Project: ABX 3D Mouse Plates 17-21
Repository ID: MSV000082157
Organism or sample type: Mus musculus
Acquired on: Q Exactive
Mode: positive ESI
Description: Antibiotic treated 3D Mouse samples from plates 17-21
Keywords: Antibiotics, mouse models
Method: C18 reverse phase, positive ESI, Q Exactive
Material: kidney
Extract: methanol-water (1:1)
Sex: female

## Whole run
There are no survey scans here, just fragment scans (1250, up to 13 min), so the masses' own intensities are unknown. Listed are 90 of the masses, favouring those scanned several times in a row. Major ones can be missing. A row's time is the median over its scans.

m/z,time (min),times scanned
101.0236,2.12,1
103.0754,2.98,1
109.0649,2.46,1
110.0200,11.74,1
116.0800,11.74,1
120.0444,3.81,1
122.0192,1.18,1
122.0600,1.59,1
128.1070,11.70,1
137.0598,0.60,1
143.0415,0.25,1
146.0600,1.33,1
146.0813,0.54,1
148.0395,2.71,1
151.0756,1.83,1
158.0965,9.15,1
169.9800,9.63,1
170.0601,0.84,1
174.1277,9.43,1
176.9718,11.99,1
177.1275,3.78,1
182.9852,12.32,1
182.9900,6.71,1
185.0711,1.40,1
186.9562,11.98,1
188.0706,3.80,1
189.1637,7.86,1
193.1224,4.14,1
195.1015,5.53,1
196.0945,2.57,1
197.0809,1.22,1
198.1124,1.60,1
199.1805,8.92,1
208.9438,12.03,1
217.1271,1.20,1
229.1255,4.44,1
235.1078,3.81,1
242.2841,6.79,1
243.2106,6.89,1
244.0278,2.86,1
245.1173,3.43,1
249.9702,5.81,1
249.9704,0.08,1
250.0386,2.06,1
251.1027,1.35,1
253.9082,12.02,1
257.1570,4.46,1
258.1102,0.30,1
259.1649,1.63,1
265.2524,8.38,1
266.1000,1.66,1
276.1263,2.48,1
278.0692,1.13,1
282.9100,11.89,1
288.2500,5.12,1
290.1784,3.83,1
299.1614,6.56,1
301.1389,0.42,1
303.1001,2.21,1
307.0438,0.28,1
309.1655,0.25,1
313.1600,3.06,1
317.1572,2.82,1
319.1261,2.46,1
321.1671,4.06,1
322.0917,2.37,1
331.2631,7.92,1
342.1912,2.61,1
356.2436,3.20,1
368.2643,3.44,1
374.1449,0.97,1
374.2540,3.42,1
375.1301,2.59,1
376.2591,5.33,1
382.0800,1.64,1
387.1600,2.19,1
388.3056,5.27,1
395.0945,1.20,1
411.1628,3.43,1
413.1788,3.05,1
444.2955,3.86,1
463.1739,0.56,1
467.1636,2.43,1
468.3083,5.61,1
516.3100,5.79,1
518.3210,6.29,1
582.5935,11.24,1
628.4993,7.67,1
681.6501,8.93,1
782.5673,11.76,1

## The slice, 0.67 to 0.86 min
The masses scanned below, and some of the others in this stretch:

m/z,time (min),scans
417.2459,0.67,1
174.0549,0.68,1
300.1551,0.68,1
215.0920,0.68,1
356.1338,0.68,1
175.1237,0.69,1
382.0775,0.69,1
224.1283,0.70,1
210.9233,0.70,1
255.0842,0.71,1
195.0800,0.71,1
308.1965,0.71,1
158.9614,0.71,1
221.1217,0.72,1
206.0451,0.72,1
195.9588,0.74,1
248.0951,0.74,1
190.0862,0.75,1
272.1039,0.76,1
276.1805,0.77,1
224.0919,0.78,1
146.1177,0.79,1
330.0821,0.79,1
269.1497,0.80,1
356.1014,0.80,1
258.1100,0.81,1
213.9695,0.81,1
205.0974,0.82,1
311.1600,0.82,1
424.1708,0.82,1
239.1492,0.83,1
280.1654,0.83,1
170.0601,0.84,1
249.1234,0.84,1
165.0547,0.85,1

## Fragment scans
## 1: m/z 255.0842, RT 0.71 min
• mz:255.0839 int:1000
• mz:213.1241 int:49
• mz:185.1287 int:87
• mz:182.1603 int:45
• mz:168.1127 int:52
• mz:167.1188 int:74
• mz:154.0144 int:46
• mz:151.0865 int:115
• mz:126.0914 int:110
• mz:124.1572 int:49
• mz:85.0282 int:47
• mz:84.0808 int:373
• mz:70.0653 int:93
Fragments with one fitting formula: 151.0865 C8H11N2O+, 85.0282 C4H5O2+, 84.0808 C5H10N+, 70.0653 C4H8N+. Commonly read as 84.0808 (lysine or pipecolate immonium), 70.0653 (proline immonium), though other structures fit.

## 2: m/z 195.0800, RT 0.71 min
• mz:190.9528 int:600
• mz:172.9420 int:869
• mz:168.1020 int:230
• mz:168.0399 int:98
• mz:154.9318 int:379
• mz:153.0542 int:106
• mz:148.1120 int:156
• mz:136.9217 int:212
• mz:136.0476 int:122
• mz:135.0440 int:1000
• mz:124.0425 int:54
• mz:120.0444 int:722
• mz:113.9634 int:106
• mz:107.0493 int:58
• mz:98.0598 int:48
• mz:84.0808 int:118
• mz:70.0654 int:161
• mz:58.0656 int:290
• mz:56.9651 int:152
Fragments with one fitting formula: 148.1120 C10H14N+, 107.0493 C7H7O+, 84.0808 C5H10N+, 70.0654 C4H8N+, 58.0656 C3H8N+. Commonly read as 70.0654 (proline immonium), though other structures fit.

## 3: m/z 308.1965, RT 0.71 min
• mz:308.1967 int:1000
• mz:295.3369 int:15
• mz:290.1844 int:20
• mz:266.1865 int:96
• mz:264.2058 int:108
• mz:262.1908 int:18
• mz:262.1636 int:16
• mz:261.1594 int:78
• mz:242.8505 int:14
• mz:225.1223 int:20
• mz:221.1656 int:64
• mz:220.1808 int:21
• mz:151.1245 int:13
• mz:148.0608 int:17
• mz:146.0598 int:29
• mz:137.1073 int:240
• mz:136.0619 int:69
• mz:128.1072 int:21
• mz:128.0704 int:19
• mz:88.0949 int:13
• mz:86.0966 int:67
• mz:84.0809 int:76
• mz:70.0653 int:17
Likely formula C16H25N3O3 ([M+H]+, ion C16H26N3O3+). Likely class: Carboxylic acids and derivatives.
Annotated peaks:
m/z 70.0653 C4H8N+
m/z 84.0809 C5H10N+
m/z 86.0966 C5H12N+
m/z 128.0704 C6H10NO2+
m/z 128.1072 C7H14NO+
m/z 137.1073 C8H13N2+
m/z 146.0598 C9H8NO+
m/z 220.1808 C13H22N3+ (C3H4O3 lost)
m/z 221.1656 C13H21N2O+ (C3H5NO2 lost)
m/z 225.1223 C11H17N2O3+ (C5H9N lost)
m/z 261.1594 C15H21N2O2+ (CH5NO lost)
m/z 262.1908 C15H24N3O+ (CH2O2 lost)
m/z 266.1865 C14H24N3O2+ (C2H2O lost)
m/z 308.1967 C16H26N3O3+ (precursor)
Ranked candidates for C16H25N3O3 [M+H]+:
CC(=O)NC(CCCCNCCCc1cccnc1)C(=O)O (in silico), p=15%
CC(=O)NC(CCCCN=c1cc(C)n(C)c(C)c1)C(=O)O (in silico), p=3%
other, p=82%

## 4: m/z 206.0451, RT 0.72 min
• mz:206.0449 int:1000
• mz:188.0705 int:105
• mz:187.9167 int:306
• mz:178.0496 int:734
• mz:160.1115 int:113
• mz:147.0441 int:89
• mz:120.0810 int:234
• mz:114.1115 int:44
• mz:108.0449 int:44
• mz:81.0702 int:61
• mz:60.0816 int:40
Best ion formula, uncertain: C10H8NO4+. The call may need more than this one scan.
Annotated peaks:
m/z 108.0449 C6H6NO+ (C4H2O3 lost)
m/z 147.0441 C9H7O2+ (CHNO2 lost)
m/z 178.0496 C9H8NO3+ (CO lost)
m/z 206.0449 C10H8NO4+ (precursor)
Ranked candidates for C10H7NO4 [M+H]+:
xanthurenic acid, O=C(O)c1cc(O)c2cccc(O)c2n1, p=26%
6-hydroxykynurenic acid, O=C(O)c1cc(=O)c2cc(O)ccc2[nH]1, p=3%
other, p=71%

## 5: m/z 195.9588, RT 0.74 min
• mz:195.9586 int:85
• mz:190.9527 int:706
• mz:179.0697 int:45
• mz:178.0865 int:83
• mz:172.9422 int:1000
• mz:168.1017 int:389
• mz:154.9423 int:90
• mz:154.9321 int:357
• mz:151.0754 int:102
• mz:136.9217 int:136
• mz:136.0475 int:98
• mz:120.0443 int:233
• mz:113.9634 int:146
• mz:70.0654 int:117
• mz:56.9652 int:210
Likely inorganic or metal-containing ion.

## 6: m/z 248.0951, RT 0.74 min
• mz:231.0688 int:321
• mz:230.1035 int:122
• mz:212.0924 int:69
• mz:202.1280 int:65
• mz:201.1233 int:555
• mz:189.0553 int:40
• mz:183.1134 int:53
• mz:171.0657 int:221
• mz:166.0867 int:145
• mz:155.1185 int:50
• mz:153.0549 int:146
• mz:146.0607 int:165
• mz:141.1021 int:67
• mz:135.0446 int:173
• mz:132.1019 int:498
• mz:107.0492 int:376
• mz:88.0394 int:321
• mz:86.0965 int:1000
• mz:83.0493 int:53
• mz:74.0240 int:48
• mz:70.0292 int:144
Ion formula C10H18NO4S+; adduct and structure open.
Annotated peaks:
m/z 83.0493 C5H7O+
m/z 107.0492 C7H7O+
m/z 135.0446 C8H7O2+
m/z 153.0549 C8H9O3+
m/z 166.0867 C9H12NO2+
m/z 171.0657 C8H11O4+ (C2H7NS lost)
m/z 212.0924 C10H14NO4+
m/z 231.0688 C10H15O4S+ (NH3 lost)

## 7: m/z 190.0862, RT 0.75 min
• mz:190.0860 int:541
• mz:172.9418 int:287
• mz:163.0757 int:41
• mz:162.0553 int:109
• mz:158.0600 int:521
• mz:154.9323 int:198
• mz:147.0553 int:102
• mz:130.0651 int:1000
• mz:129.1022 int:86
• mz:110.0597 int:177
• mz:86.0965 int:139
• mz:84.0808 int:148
Likely formula C11H11NO2 ([M+H]+, ion C11H12NO2+). Likely class: Indoles and derivatives.
Annotated peaks:
m/z 110.0597 C6H8NO+ (C5H4O lost)
m/z 130.0651 C9H8N+ (C2H4O2 lost)
m/z 158.0600 C10H8NO+ (CH4O lost)
m/z 162.0553 C9H8NO2+ (C2H4 lost)
m/z 163.0757 C10H11O2+ (HCN lost)
m/z 190.0860 C11H12NO2+ (precursor)

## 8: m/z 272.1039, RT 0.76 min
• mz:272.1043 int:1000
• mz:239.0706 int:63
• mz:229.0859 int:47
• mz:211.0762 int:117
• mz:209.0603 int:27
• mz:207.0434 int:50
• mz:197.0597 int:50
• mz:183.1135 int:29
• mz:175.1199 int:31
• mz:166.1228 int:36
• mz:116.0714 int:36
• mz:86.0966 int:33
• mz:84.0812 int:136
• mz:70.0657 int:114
Fragments with one fitting formula: 166.1228 C10H16NO+, 116.0714 C5H10NO2+, 86.0966 C5H12N+, 84.0812 C5H10N+, 70.0657 C4H8N+. Commonly read as 86.0966 (leucine or isoleucine immonium), 84.0812 (lysine or pipecolate immonium), 70.0657 (proline immonium), though other structures fit. Tentative formulas, best first: C14H14N3O3+ 0.21.

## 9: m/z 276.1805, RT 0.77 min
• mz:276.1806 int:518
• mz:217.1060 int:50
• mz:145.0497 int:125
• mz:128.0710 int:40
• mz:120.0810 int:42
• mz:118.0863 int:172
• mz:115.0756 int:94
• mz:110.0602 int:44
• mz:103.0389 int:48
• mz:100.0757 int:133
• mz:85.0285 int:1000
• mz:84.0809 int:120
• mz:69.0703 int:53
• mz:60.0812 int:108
Level 3: CAR 6:0;O | C13H25NO5 | [M+H]+. The places of the oxygens and of any double bond are not determined.
Annotated peaks:
m/z 60.0812 C3H10N+
m/z 69.0703 C5H9+
m/z 84.0809 C5H10N+
m/z 85.0285 C4H5O2+
m/z 100.0757 C5H10NO+
m/z 103.0389 C4H7O3+
m/z 110.0602 C6H8NO+
m/z 115.0756 C6H11O2+
m/z 118.0863 C5H12NO2+
m/z 120.0810 C8H10N+
m/z 128.0710 C6H10NO2+
m/z 145.0497 C6H9O4+
m/z 276.1806 C13H26NO5+ (precursor)

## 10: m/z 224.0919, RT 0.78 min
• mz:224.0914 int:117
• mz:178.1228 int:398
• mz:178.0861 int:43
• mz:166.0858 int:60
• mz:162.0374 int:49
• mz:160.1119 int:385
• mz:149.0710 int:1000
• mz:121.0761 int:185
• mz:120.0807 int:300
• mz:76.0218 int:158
Best ion formula, uncertain: C11H14NO4+. The call may need more than this one scan. Some main peaks are unassigned, so the spectrum may be mixed.

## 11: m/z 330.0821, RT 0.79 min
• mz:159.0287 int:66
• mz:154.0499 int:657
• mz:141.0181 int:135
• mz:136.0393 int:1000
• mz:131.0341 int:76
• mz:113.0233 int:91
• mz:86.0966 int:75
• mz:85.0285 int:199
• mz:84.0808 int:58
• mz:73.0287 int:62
Ion formula C13H16NO9+; adduct and structure open. Likely class: Organooxygen compounds.
Annotated peaks:
m/z 73.0287 C3H5O2+
m/z 84.0808 C5H10N+
m/z 85.0285 C4H5O2+
m/z 86.0966 C5H12N+
m/z 113.0233 C5H5O3+
m/z 131.0341 C5H7O4+
m/z 136.0393 C7H6NO2+
m/z 141.0181 C6H5O4+
m/z 154.0499 C7H8NO3+
m/z 159.0287 C6H7O5+

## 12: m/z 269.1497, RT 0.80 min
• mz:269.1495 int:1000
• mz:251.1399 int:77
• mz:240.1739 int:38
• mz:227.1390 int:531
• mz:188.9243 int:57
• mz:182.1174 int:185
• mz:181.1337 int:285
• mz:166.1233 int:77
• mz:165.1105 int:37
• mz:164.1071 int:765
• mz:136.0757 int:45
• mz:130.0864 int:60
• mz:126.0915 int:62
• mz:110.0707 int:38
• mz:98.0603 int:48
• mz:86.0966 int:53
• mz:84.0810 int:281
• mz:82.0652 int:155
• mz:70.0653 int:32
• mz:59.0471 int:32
Likely formula C13H20N2O4 ([M+H]+, ion C13H21N2O4+). Likely class: Carboxylic acids and derivatives.
Annotated peaks:
m/z 70.0653 C4H8N+
m/z 82.0652 C5H8N+
m/z 84.0810 C5H10N+
m/z 86.0966 C5H12N+
m/z 98.0603 C5H8NO+
m/z 126.0915 C7H12NO+
m/z 130.0864 C6H12NO2+
m/z 136.0757 C8H10NO+
m/z 164.1071 C10H14NO+
m/z 166.1233 C10H16NO+
m/z 181.1337 C10H17N2O+ (C3H4O3 lost)
m/z 182.1174 C10H16NO2+ (C3H5NO2 lost)
m/z 227.1390 C11H19N2O3+ (C2H2O lost)
m/z 251.1399 C13H19N2O3+ (H2O lost)
m/z 269.1495 C13H21N2O4+ (precursor)
Ranked candidates for C13H20N2O4 [M+H]+:
C#CCCC(=O)NCCCCC(NC(C)=O)C(=O)O (in silico), p=13%
CC(=O)NC(CCCCNCc1ccco1)C(=O)O, p=13%
other, p=74%

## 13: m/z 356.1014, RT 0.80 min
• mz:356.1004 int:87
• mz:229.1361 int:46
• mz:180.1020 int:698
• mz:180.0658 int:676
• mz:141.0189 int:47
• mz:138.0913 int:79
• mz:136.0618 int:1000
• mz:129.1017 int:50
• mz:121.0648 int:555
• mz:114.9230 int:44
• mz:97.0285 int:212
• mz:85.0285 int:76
Fragments with one fitting formula: 138.0913 C8H12NO+, 136.0618 C5H6N5+, 121.0648 C8H9O+, 97.0285 C5H5O2+, 85.0285 C4H5O2+. Commonly read as 136.0618 (protonated adenine), though other structures fit. Tentative formulas, best first: C13H18N5O5S+ 0.11.

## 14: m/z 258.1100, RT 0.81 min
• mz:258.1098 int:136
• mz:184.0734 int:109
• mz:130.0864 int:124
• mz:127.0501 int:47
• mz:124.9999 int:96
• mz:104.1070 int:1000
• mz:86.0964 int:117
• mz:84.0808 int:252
Level 3: C8H20NO6P | [M+H]+ | Glycero-3-phosphocholine or isomer | OC(CO)COP(=O)([O-])OCC[N+](C)(C)C. Compound class: Glycerophospholipids.
Annotated peaks:
m/z 86.0964 C5H12N+
m/z 104.1070 C5H14NO+
m/z 124.9999 C2H6O4P+
m/z 184.0734 C5H15NO4P+ (C3H6O2 lost)
m/z 258.1098 C8H21NO6P+ (precursor)

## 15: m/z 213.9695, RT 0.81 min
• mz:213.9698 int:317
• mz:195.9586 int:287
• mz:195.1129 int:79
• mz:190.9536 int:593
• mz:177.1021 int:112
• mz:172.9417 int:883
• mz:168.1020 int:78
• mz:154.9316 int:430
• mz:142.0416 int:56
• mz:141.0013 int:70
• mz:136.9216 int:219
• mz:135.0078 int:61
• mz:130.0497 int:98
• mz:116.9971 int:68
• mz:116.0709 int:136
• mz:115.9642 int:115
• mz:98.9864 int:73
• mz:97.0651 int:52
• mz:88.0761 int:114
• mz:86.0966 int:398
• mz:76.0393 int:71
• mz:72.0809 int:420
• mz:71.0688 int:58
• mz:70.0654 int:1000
Precursor loses H2O to 195.9586.

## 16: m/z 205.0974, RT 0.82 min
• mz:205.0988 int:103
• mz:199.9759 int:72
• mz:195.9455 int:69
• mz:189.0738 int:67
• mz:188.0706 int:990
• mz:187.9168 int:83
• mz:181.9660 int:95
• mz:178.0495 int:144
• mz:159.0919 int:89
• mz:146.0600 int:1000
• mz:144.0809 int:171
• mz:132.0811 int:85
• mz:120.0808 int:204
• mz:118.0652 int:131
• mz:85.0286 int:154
C11H12N2O2, [M+H]+: Tryptophan or an isomer (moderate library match). NC(Cc1c[nH]c2ccccc12)C(=O)O Ambiguous: O=C(O)CNCc1c[nH]c2ccccc12 fits too. Class: Indoles and derivatives.
Annotated peaks:
m/z 118.0652 C8H8N+ (C3H5NO2 lost)
m/z 132.0811 C9H10N+ (C2H3NO2 lost)
m/z 144.0809 C10H10N+ (CH3NO2 lost)
m/z 146.0600 C9H8NO+ (C2H5NO lost)
m/z 159.0919 C10H11N2+ (CH2O2 lost)
m/z 188.0706 C11H10NO2+ (NH3 lost)
m/z 205.0988 C11H13N2O2+ (precursor)

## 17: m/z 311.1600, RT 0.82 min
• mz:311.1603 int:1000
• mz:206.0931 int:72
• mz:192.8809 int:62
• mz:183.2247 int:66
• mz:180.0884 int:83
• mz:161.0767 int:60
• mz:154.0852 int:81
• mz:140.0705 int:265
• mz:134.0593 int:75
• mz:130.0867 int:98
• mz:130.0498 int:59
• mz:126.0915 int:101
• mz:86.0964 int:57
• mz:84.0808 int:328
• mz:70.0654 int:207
Likely formula C15H22N2O5 ([M+H]+, ion C15H23N2O5+). Likely class: Carboxylic acids and derivatives.
Annotated peaks:
m/z 70.0654 C4H8N+
m/z 84.0808 C5H10N+
m/z 86.0964 C5H12N+
m/z 126.0915 C7H12NO+
m/z 130.0498 C5H8NO3+
m/z 130.0867 C6H12NO2+
m/z 134.0593 C8H8NO+
m/z 140.0705 C7H10NO2+
m/z 180.0884 C9H12N2O2+•
m/z 206.0931 C12H14O3+•
m/z 311.1603 C15H23N2O5+ (precursor)

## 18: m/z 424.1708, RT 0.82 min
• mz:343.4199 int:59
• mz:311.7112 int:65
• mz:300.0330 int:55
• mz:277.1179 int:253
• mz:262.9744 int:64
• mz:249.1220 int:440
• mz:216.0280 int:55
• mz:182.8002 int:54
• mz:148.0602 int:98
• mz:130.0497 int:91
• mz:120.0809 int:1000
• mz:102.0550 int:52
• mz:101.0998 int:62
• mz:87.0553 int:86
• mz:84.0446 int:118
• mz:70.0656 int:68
Tentatively Phe-Glu-Glu, NC(Cc1ccccc1)C(=O)NC(CCC(=O)O)C(=O)NC(CCC(=O)O)C(=O)O or a related isomer (C19H25N3O8, [M+H]+).
Annotated peaks:
m/z 70.0656 C4H8N+
m/z 84.0446 C4H6NO+
m/z 87.0553 C3H7N2O+
m/z 102.0550 C4H8NO2+
m/z 120.0809 C8H10N+
m/z 130.0497 C5H8NO3+
m/z 148.0602 C5H10NO4+
m/z 277.1179 C14H17N2O4+
Ranked candidates for C19H25N3O8 [M+H]+:
Phe-Glu-Glu, NC(Cc1ccccc1)C(=O)NC(CCC(=O)O)C(=O)NC(CCC(=O)O)C(=O)O, p=35%
other, p=65%

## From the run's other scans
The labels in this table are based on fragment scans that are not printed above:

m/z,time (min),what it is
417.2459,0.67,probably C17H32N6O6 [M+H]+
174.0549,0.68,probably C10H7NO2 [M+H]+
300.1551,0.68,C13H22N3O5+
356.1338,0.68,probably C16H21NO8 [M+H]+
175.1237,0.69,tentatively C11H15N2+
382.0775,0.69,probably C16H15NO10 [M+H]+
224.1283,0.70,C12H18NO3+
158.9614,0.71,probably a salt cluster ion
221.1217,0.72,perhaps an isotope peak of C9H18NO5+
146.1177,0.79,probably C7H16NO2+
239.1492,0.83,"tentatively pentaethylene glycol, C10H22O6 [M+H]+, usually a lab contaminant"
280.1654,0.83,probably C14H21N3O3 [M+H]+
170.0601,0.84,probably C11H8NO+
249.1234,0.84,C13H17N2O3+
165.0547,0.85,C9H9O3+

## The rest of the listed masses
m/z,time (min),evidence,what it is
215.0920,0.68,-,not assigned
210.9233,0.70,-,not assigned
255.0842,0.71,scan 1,not assigned
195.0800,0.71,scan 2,not assigned
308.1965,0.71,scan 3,probably C16H25N3O3 [M+H]+
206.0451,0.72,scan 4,tentatively C10H8NO4+
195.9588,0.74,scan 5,probably an inorganic or metal-containing ion
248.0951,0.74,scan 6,C10H18NO4S+
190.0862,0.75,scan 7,probably C11H11NO2 [M+H]+
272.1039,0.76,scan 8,not assigned
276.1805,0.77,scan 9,"CAR 6:0;O, C13H25NO5 [M+H]+"
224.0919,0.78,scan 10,tentatively C11H14NO4+ (the spectrum may be mixed)
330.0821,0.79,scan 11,C13H16NO9+
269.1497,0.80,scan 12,probably C13H20N2O4 [M+H]+
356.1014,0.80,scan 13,not assigned
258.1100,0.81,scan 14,"tentatively Glycero-3-phosphocholine or an isomer, C8H20NO6P [M+H]+"
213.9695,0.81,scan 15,not assigned
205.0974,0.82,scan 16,"tentatively Tryptophan or an isomer, C11H12N2O2 [M+H]+"
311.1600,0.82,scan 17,probably C15H22N2O5 [M+H]+
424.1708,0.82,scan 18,"tentatively Phe-Glu-Glu or an isomer, C19H25N3O8 [M+H]+"